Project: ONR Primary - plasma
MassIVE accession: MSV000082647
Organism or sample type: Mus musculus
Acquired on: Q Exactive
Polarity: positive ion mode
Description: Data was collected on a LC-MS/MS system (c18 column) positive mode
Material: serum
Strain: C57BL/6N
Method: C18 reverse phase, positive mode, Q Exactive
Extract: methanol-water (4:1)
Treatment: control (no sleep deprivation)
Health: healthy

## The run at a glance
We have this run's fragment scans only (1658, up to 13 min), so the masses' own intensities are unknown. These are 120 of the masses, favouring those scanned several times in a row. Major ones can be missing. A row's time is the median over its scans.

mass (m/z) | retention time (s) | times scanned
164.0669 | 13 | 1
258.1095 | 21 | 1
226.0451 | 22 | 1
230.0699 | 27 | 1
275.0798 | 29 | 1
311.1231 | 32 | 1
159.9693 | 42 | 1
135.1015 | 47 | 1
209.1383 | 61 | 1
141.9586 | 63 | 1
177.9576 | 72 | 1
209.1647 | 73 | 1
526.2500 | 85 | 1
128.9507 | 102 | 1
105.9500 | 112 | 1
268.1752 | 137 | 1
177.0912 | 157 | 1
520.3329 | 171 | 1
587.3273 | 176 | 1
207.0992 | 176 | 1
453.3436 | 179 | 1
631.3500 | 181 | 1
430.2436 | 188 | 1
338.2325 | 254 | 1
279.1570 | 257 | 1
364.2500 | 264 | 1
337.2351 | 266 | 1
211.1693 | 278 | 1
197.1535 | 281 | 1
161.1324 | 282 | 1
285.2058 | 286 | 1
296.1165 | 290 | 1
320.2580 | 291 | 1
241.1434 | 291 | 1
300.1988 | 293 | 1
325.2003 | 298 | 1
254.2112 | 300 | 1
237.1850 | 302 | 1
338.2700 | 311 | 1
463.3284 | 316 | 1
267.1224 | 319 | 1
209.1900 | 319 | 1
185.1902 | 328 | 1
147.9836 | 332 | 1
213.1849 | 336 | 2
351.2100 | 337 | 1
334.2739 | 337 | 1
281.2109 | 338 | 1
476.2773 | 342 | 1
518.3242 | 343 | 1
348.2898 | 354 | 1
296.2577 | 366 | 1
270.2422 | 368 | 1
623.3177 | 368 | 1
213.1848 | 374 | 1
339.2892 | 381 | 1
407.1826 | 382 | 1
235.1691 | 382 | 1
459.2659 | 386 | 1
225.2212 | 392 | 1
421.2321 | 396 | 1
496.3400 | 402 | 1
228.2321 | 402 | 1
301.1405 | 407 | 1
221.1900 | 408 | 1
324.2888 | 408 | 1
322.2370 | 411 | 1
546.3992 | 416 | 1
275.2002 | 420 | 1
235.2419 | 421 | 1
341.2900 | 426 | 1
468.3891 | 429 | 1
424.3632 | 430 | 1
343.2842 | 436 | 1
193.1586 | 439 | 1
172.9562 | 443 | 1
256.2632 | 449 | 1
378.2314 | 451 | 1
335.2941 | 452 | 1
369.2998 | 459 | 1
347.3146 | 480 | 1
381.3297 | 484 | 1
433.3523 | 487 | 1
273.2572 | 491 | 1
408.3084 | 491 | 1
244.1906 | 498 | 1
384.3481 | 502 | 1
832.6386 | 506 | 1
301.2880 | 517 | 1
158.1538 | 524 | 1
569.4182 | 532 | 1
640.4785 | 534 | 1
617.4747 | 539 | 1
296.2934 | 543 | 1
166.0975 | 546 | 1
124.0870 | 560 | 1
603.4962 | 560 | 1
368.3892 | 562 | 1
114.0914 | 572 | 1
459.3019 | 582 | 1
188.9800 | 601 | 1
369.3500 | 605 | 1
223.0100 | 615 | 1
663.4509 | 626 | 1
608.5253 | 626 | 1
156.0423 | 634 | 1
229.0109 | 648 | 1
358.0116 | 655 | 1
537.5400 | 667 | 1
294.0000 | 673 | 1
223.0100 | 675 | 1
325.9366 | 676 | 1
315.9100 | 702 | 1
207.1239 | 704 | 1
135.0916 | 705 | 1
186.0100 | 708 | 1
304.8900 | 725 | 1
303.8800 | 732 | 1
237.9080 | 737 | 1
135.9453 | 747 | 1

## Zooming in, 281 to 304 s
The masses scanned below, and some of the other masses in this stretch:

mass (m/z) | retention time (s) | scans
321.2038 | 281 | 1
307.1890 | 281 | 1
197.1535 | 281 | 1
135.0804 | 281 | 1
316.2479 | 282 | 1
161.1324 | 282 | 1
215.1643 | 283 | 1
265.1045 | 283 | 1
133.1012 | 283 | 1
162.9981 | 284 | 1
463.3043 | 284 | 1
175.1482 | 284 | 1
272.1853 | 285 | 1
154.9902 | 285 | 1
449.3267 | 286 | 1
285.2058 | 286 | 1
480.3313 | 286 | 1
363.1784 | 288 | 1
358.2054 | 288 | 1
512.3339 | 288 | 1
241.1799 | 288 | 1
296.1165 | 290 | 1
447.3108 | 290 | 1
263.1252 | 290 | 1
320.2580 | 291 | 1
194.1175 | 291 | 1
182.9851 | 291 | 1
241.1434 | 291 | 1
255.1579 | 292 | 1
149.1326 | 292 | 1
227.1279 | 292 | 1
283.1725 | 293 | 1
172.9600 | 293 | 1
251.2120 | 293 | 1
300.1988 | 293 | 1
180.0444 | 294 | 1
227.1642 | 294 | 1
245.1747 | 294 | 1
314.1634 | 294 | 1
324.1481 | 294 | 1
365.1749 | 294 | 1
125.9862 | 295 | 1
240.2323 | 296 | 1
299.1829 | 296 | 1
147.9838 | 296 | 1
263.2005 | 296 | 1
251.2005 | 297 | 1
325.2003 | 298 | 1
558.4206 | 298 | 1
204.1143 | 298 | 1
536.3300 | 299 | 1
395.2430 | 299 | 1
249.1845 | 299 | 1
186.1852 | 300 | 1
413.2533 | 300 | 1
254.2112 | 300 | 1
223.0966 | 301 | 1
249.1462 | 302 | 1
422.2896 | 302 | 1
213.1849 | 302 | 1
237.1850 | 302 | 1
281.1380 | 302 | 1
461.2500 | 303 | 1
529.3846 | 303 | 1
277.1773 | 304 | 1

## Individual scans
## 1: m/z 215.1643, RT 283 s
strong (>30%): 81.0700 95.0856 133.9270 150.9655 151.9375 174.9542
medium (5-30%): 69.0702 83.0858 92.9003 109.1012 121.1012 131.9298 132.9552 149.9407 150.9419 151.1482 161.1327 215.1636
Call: C12H23O3+; most likely C12H22O3 as [M+H]+. No structure assigned. Some main peaks are unassigned, so the spectrum may be mixed.

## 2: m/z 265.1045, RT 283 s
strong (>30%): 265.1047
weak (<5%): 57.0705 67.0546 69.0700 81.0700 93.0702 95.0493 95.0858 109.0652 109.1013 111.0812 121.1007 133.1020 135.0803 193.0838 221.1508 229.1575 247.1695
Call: Tentative composition C12H18NaO5+.
Assigned peaks:
- 265.1047 precursor
- 193.0838 C9H14NaO3+ (C3H4O2 lost)
- 135.0803 C9H11O+ (C3H7NaO4 lost)
- 133.1020 C10H13+ (C2H5NaO5 lost)
- 121.1007 C9H13+ (C3H5NaO5 lost)
- 111.0812 C7H11O+ (C5H7NaO4 lost)
- 109.1013 C8H13+ (C4H5NaO5 lost)
- 109.0652 C7H9O+ (C5H9NaO4 lost)
- 95.0858 C7H11+ (C5H7NaO5 lost)
- 95.0493 C6H7O+ (C6H11NaO4 lost)
- 93.0702 C7H9+ (C5H9NaO5 lost)
- 81.0700 C6H9+ (C6H9NaO5 lost)
- 69.0700 C5H9+ (C7H9NaO5 lost)
- 67.0546 C5H7+ (C7H11NaO5 lost)
- 57.0705 C4H9+

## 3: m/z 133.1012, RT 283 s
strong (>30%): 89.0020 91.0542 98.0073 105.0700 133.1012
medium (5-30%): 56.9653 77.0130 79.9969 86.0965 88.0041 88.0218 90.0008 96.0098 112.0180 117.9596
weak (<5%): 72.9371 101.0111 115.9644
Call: Precursor loses C2H4 to 105.0700, C3H6 to 91.0542. Fragments with one fitting formula: 105.0700 C8H9+, 91.0542 C7H7+. Commonly read as 91.0542 (benzyl or tropylium), though other structures fit.

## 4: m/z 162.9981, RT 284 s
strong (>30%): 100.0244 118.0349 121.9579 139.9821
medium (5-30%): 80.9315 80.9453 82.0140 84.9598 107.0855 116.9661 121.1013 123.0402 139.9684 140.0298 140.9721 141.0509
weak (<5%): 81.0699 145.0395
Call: Not annotated.

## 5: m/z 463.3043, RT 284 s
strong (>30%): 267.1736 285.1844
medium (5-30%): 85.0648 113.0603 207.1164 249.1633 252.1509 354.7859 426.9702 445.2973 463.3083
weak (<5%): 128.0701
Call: C27H43O6+; most likely C27H42O6 as [M+H]+. No structure assigned. Class: Steroids and steroid derivatives.
Assigned peaks:
- 463.3083 precursor
- 285.1844 C19H25O2+ (C8H18O4 lost)
- 249.1633 C19H21+
- 207.1164 C16H15+
- 113.0603 C6H9O2+
- 85.0648 C5H9O+

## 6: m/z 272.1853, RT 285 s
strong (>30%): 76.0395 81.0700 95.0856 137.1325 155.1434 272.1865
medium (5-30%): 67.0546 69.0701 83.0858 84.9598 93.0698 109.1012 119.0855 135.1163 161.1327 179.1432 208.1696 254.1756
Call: Tentatively the lipid FA 12:1;O amide of glycine (C14H25NO4, [M+H]+).
Assigned peaks:
- 272.1865 precursor
- 254.1756 C14H24NO3+ (H2O lost)
- 208.1696 C13H22NO+ (CH2O2 + H2O lost)
- 179.1432 C12H19O+ (C2H7NO3 lost)
- 161.1327 C12H17+
- 155.1434 C10H19O+ (C4H7NO3 lost)
- 137.1325 C10H17+ (C4H9NO4 lost)
- 135.1163 C10H15+ (C4H11NO4 lost)
- 119.0855 C9H11+
- 109.1012 C8H13+ (C6H13NO4 lost)
- 95.0856 C7H11+ (C7H15NO4 lost)
- 93.0698 C7H9+ (C7H17NO4 lost)
- 83.0858 C6H11+ (C8H15NO4 lost)
- 81.0700 C6H9+ (C8H17NO4 lost)
- 76.0395 C2H6NO2+ (C12H20O2 lost)
- 69.0701 C5H9+
- 67.0546 C5H7+

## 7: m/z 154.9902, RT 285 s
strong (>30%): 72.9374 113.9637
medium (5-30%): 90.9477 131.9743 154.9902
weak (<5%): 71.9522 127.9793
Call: Reads as inorganic or metal-containing ion.

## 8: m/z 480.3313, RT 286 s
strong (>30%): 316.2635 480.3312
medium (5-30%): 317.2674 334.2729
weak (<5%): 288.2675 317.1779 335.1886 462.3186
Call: Tentative composition C27H46NO6+. A better scan would help confirm this.
Assigned peaks:
- 480.3312 precursor
- 334.2729 C21H36NO2+ (C6H10O4 lost)
- 316.2635 C21H34NO+ (C6H12O5 lost)
- 288.2675 C20H34N+ (C7H12O6 lost)

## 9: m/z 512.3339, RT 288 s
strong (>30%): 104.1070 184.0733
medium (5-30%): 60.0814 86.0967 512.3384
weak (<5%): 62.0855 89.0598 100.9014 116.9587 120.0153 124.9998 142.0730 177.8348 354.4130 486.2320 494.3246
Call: Tentatively the lipid LPC 16:0;O (C24H50NO8P, [M+H]+).
Assigned peaks:
- 512.3384 precursor
- 494.3246 C24H49NO7P+ (H2O lost)
- 184.0733 C5H15NO4P+
- 124.9998 C2H6O4P+
- 104.1070 C5H14NO+
- 89.0598 C4H9O2+
- 86.0967 C5H12N+
- 60.0814 C3H10N+

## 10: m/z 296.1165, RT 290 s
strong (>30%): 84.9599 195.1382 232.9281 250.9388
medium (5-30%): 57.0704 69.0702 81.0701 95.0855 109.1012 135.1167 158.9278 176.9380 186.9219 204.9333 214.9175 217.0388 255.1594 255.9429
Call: Fragments with one fitting formula: 135.1167 C10H15+, 109.1012 C8H13+, 95.0855 C7H11+, 81.0701 C6H9+, 69.0702 C5H9+, 57.0704 C4H9+.

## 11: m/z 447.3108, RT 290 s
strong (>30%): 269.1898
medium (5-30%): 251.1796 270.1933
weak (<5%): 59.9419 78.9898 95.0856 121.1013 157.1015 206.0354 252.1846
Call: C27H43O5+; most likely C27H42O5 as [M+H]+. No structure assigned. Class: Steroids and steroid derivatives.
Assigned peaks:
- 269.1898 C19H25O+ (C8H18O4 lost)

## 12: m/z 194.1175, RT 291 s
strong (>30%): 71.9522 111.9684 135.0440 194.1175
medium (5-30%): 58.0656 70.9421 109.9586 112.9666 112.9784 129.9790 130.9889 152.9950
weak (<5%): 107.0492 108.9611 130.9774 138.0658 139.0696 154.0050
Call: C11H16NO2+; most likely C11H16NO2 as [M]+. No structure assigned.

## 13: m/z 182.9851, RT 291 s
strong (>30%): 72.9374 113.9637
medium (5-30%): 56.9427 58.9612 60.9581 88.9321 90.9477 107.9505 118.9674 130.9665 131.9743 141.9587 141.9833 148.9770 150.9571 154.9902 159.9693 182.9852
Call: Reads as inorganic or metal-containing ion.

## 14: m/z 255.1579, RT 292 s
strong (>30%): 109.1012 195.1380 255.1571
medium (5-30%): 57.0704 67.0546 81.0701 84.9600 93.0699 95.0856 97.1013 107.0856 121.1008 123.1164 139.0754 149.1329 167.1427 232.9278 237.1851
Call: Candidate ion formulas, none certain: C14H23O4+, score 0.23. Precursor loses C2H4O2 to 195.1380, C6H10O4 to 109.1012. Fragments with one fitting formula: 149.1329 C11H17+, 123.1164 C9H15+, 121.1008 C9H13+, 109.1012 C8H13+, 107.0856 C8H11+, 97.1013 C7H13+, 95.0856 C7H11+, 93.0699 C7H9+, 81.0701 C6H9+, 67.0546 C5H7+, 57.0704 C4H9+.

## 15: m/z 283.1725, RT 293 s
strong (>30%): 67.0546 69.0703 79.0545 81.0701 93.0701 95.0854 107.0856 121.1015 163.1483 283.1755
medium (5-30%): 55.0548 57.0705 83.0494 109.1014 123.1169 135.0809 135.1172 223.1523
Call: Candidate ion formulas, none certain: C16H27O2S+, score 0.88. Under C16H27O2S+: assigned product ions: 223.1523 C14H23S+, 163.1483 C12H19+, 135.1172 C10H15+, 135.0809 C9H11O+, 123.1169 C9H15+, 121.1015 C9H13+, 109.1014 C8H13+, 107.0856 C8H11+, 95.0854 C7H11+, 93.0701 C7H9+, 83.0494 C5H7O+, 81.0701 C6H9+, 79.0545 C6H7+, 69.0703 C5H9+, 67.0546 C5H7+, 57.0705 C4H9+, 55.0548 C4H7+.

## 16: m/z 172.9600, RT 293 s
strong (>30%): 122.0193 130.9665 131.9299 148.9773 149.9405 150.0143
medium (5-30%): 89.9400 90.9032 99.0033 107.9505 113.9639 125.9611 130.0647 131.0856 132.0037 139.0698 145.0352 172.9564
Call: Reads as inorganic or metal-containing ion.

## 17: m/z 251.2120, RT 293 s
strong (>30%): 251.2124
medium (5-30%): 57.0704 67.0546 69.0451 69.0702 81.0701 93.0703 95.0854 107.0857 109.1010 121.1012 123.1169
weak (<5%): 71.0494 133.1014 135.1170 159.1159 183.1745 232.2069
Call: Candidate ion formulas, none certain: C15H27N2O+, score 0.68. Top candidate: [M+H]+ of C15H26N2O. Under C15H27N2O+: assigned product ions: 183.1745 C12H23O+, 159.1159 C12H15+, 135.1170 C10H15+, 133.1014 C10H13+, 123.1169 C9H15+, 121.1012 C9H13+, 109.1010 C8H13+, 107.0857 C8H11+, 95.0854 C7H11+, 93.0703 C7H9+, 81.0701 C6H9+, 69.0702 C5H9+, 69.0451 C3H5N2+, 67.0546 C5H7+, 57.0704 C4H9+.

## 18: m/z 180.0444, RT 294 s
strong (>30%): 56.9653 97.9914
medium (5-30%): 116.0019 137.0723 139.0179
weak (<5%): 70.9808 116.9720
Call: Likely calcium adduct ion: CaC6H10N3O+.

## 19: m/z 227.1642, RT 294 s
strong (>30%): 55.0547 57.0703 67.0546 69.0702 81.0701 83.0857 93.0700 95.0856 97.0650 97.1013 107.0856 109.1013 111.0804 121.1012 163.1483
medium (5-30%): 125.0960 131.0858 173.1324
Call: [M+H-H2O]+ of C13H24O4; a weak lead is Brassylic acid, O=C(O)CCCCCCCCCCCC(=O)O or something close to it.
Assigned peaks:
- 173.1324 C13H17+ (3 H2O lost)
- 163.1483 C12H19+ (CH2O2 + H2O lost)
- 131.0858 C10H11+
- 125.0960 C8H13O+ (C5H10O2 lost)
- 121.1012 C9H13+ (C4H10O3 lost)
- 111.0804 C7H11O+ (C6H12O2 lost)
- 109.1013 C8H13+ (C5H10O3 lost)
- 107.0856 C8H11+ (C5H12O3 lost)
- 97.1013 C7H13+ (C6H10O3 lost)
- 97.0650 C6H9O+ (C7H14O2 lost)
- 95.0856 C7H11+ (C6H12O3 lost)
- 93.0700 C7H9+ (C6H14O3 lost)
- 83.0857 C6H11+ (C7H12O3 lost)
- 81.0701 C6H9+ (C7H14O3 lost)
- 69.0702 C5H9+ (C8H14O3 lost)
- 67.0546 C5H7+ (C8H16O3 lost)
- 57.0703 C4H9+ (C9H14O3 lost)
- 55.0547 C4H7+ (C9H16O3 lost)

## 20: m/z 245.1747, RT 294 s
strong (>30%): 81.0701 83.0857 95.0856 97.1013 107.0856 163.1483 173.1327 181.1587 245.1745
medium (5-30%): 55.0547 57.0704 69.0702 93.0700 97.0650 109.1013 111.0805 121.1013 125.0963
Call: Appears at about the same time as scan 19, and together they fit one molecule, C13H24O4, as [M+H-H2O]+ there and [M+H]+ here. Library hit: Brassylic acid; C13H24O4; [M+H]+; O=C(O)CCCCCCCCCCCC(=O)O. Chain isomers are possible.
Assigned peaks:
- 245.1745 precursor
- 181.1587 C12H21O+ (CH2O2 + H2O lost)
- 173.1327 C13H17+
- 163.1483 C12H19+
- 125.0963 C8H13O+ (C5H12O3 lost)
- 121.1013 C9H13+
- 111.0805 C7H11O+ (C6H14O3 lost)
- 109.1013 C8H13+ (C5H12O4 lost)
- 107.0856 C8H11+
- 97.1013 C7H13+ (C6H12O4 lost)
- 97.0650 C6H9O+ (C7H16O3 lost)
- 95.0856 C7H11+ (C6H14O4 lost)
- 93.0700 C7H9+
- 83.0857 C6H11+ (C7H14O4 lost)
- 81.0701 C6H9+ (C7H16O4 lost)
- 69.0702 C5H9+ (C8H16O4 lost)
- 57.0704 C4H9+ (C9H16O4 lost)
- 55.0547 C4H7+ (C9H18O4 lost)

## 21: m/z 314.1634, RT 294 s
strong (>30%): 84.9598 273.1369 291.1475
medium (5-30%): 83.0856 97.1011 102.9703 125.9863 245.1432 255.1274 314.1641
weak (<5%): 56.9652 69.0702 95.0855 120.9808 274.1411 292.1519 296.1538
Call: Fragments with one fitting formula: 97.1011 C7H13+, 83.0856 C6H11+.

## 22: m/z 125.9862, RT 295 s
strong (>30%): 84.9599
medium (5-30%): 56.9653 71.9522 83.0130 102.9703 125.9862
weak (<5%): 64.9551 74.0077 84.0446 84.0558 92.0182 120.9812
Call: Likely calcium adduct ion: CaC3H4NO2+.

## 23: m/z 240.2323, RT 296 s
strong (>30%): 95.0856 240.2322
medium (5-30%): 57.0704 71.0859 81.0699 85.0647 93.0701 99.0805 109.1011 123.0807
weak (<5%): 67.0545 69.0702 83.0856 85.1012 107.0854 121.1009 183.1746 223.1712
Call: Ion formula C15H30NO+; adduct and structure open.
Assigned peaks:
- 240.2322 precursor
- 183.1746 C12H23O+ (C3H7N lost)
- 123.0807 C8H11O+
- 121.1009 C9H13+
- 109.1011 C8H13+ (C7H17NO lost)
- 107.0854 C8H11+
- 99.0805 C6H11O+ (C9H19N lost)
- 95.0856 C7H11+ (C8H19NO lost)
- 93.0701 C7H9+
- 85.1012 C6H13+ (C9H17NO lost)
- 85.0647 C5H9O+ (C10H21N lost)
- 83.0856 C6H11+ (C9H19NO lost)
- 81.0699 C6H9+ (C9H21NO lost)
- 71.0859 C5H11+ (C10H19NO lost)
- 69.0702 C5H9+ (C10H21NO lost)
- 67.0545 C5H7+ (C10H23NO lost)
- 57.0704 C4H9+ (C11H21NO lost)

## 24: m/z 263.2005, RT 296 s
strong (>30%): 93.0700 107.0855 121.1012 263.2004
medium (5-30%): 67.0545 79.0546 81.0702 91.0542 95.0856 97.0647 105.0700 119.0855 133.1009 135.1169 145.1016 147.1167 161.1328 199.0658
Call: Ion formula C17H27O2+; adduct and structure open.
Assigned peaks:
- 263.2004 precursor
- 161.1328 C12H17+ (C5H10O2 lost)
- 147.1167 C11H15+ (C6H12O2 lost)
- 145.1016 C11H13+ (C6H14O2 lost)
- 135.1169 C10H15+ (C7H12O2 lost)
- 133.1009 C10H13+ (C7H14O2 lost)
- 121.1012 C9H13+ (C8H14O2 lost)
- 119.0855 C9H11+ (C8H16O2 lost)
- 107.0855 C8H11+ (C9H16O2 lost)
- 105.0700 C8H9+ (C9H18O2 lost)
- 97.0647 C6H9O+ (C11H18O lost)
- 95.0856 C7H11+ (C10H16O2 lost)
- 93.0700 C7H9+ (C10H18O2 lost)
- 91.0542 C7H7+ (C10H20O2 lost)
- 81.0702 C6H9+ (C11H18O2 lost)
- 79.0546 C6H7+ (C11H20O2 lost)
- 67.0545 C5H7+ (C12H20O2 lost)

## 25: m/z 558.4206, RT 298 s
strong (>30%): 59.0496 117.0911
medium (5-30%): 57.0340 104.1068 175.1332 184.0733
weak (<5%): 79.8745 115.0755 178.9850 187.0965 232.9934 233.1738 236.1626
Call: C27H56O10, seen as [M+NH4]+; assigned to PPG (9), CC(O)COC(C)COC(C)COC(C)COC(C)COC(C)COC(C)COC(C)COC(C)CO.
Assigned peaks:
- 187.0965 C9H15O4+
- 175.1332 C9H19O3+
- 117.0911 C6H13O2+
- 115.0755 C6H11O2+
- 59.0496 C3H7O+
- 57.0340 C3H5O+
Chance of each structure for C27H56O10 [M+NH4]+:
- PPG (9), CC(O)COC(C)COC(C)COC(C)COC(C)COC(C)COC(C)COC(C)COC(C)CO 95%
- other 5%

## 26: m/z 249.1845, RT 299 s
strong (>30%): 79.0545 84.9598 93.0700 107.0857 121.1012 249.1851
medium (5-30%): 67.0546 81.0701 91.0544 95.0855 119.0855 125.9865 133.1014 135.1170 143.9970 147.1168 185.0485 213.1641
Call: Ion formula C16H25O2+; adduct and structure open.
Assigned peaks:
- 249.1851 precursor
- 213.1641 C16H21+ (2 H2O lost)
- 147.1168 C11H15+ (C5H10O2 lost)
- 135.1170 C10H15+ (C6H10O2 lost)
- 133.1014 C10H13+ (C6H12O2 lost)
- 121.1012 C9H13+ (C7H12O2 lost)
- 119.0855 C9H11+ (C7H14O2 lost)
- 107.0857 C8H11+ (C8H14O2 lost)
- 95.0855 C7H11+ (C9H14O2 lost)
- 93.0700 C7H9+ (C9H16O2 lost)
- 91.0544 C7H7+ (C9H18O2 lost)
- 81.0701 C6H9+ (C10H16O2 lost)
- 79.0545 C6H7+ (C10H18O2 lost)
- 67.0546 C5H7+ (C11H18O2 lost)

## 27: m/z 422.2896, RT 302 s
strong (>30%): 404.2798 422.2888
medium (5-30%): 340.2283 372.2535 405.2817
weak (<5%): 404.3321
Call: C24H40NO5+; most likely C24H39NO5 as [M+H]+. No structure assigned.
Assigned peaks:
- 422.2888 precursor
- 404.2798 C24H38NO4+ (H2O lost)
- 372.2535 C23H34NO3+
- 340.2283 C22H30NO2+

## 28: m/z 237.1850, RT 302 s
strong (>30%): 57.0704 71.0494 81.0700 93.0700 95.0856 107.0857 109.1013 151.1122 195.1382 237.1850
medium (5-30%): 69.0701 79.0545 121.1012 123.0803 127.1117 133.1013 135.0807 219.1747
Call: C15H25O2+; most likely C15H24O2 as [M+H]+. No structure assigned.
Assigned peaks:
- 237.1850 precursor
- 219.1747 C15H23O+ (H2O lost)
- 195.1382 C12H19O2+ (C3H6 lost)
- 151.1122 C10H15O+ (C5H10O lost)
- 135.0807 C9H11O+ (C6H14O lost)
- 133.1013 C10H13+ (C5H12O2 lost)
- 127.1117 C8H15O+ (C7H10O lost)
- 123.0803 C8H11O+ (C7H14O lost)
- 121.1012 C9H13+ (C6H12O2 lost)
- 109.1013 C8H13+ (C7H12O2 lost)
- 107.0857 C8H11+ (C7H14O2 lost)
- 95.0856 C7H11+ (C8H14O2 lost)
- 93.0700 C7H9+ (C8H16O2 lost)
- 81.0700 C6H9+ (C9H16O2 lost)
- 79.0545 C6H7+ (C9H18O2 lost)
- 71.0494 C4H7O+ (C11H18O lost)
- 69.0701 C5H9+ (C10H16O2 lost)
- 57.0704 C4H9+ (C11H16O2 lost)

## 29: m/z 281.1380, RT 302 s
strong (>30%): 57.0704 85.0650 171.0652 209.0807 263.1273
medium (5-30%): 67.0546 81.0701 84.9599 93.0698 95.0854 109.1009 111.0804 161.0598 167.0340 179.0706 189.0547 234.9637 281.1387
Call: Ion formula C15H21O5+; adduct and structure open.
Assigned peaks:
- 281.1387 precursor
- 263.1273 C15H19O4+ (H2O lost)
- 209.0807 C11H13O4+ (C4H8O lost)
- 179.0706 C10H11O3+ (C5H10O2 lost)
- 171.0652 C8H11O4+ (C7H10O lost)
- 167.0340 C8H7O4+ (C7H14O lost)
- 161.0598 C10H9O2+ (C5H12O3 lost)
- 111.0804 C7H11O+ (C8H10O4 lost)
- 109.1009 C8H13+ (C7H8O5 lost)
- 95.0854 C7H11+ (C8H10O5 lost)
- 93.0698 C7H9+ (C8H12O5 lost)
- 85.0650 C5H9O+ (C10H12O4 lost)
- 81.0701 C6H9+
- 67.0546 C5H7+
- 57.0704 C4H9+

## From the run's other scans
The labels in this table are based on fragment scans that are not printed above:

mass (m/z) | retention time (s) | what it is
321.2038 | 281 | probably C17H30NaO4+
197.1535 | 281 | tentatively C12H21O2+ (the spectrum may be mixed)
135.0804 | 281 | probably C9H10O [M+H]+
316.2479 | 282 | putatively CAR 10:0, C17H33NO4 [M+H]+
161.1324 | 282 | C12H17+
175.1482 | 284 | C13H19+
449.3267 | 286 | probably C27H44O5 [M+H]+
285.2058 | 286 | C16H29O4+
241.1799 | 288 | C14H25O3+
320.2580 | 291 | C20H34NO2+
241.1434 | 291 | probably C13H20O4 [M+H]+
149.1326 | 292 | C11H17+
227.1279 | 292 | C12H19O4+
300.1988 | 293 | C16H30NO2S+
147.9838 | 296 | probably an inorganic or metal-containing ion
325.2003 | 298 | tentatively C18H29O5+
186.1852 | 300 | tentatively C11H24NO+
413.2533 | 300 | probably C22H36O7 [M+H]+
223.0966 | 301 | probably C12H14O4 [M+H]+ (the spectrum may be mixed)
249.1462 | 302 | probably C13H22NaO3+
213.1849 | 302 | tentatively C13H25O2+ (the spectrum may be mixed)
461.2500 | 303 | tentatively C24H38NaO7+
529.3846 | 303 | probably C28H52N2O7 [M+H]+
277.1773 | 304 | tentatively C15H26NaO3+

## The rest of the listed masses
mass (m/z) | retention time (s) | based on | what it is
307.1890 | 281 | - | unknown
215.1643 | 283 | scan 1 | probably C12H22O3 [M+H]+ (the spectrum may be mixed)
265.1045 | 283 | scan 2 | tentatively C12H18NaO5+
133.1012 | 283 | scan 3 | unknown
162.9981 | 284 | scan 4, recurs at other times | unknown (perhaps background, or a peak's tail)
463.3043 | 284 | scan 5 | probably C27H42O6 [M+H]+
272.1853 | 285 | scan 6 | tentatively FA 12:1;O amide of glycine, C14H25NO4 [M+H]+
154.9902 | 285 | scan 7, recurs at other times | probably an inorganic or metal-containing ion (perhaps background, or a peak's tail)
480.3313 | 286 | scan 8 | tentatively C27H46NO6+
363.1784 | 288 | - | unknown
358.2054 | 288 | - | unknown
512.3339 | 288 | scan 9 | tentatively LPC 16:0;O, C24H50NO8P [M+H]+
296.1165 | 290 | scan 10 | unknown
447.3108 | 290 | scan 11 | probably C27H42O5 [M+H]+
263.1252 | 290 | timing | probably [M+Na]+ of the molecule that gives 241.1434 (C13H20O4)
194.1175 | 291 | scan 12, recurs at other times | probably C11H16NO2 [M]+ (perhaps background, or a peak's tail)
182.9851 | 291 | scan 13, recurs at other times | probably an inorganic or metal-containing ion (perhaps background, or a peak's tail)
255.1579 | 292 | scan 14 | unknown
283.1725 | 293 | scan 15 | unknown
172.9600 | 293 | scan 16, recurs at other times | probably an inorganic or metal-containing ion (perhaps background, or a peak's tail)
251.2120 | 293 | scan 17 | unknown
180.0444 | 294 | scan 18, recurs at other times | probably a calcium adduct ion (perhaps background, or a peak's tail)
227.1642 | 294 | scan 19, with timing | probably [M+H-H2O]+ of the molecule that gives 245.1747 (putatively Brassylic acid or an isomer), usually a lab contaminant
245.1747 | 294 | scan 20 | putatively Brassylic acid or an isomer, C13H24O4 [M+H]+, usually a lab contaminant
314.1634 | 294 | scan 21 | unknown
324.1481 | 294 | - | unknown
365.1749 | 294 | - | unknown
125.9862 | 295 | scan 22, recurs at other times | probably a calcium adduct ion (perhaps background, or a peak's tail)
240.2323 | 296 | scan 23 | C15H30NO+
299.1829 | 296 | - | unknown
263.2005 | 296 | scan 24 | C17H27O2+
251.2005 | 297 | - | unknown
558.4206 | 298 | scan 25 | PPG (9), C27H56O10 [M+NH4]+, usually a lab contaminant
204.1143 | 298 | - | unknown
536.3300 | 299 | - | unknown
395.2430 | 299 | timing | probably [M+H-H2O]+ of the molecule that gives 413.2533 (C22H36O7)
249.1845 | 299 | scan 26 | C16H25O2+
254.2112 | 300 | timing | probably [M+NH4]+ of the molecule that gives 237.1850 (C15H24O2)
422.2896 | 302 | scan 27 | probably C24H39NO5 [M+H]+
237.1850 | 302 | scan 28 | probably C15H24O2 [M+H]+
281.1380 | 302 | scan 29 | C15H21O5+

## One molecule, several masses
- At 291 s, 2 masses probably come from one molecule, C13H20O4: 241.1434 [M+H]+ and 263.1252 [M+Na]+.
- At 294 s, 2 masses probably come from one molecule, putatively Brassylic acid or an isomer (C13H24O4), usually a lab contaminant: 245.1747 [M+H]+ and 227.1642 [M+H-H2O]+.
- At 300 s, 2 masses probably come from one molecule, C22H36O7: 413.2533 [M+H]+ and 395.2430 [M+H-H2O]+.
- At 302 s, 2 masses probably come from one molecule, C15H24O2: 237.1850 [M+H]+ and 254.2112 [M+NH4]+.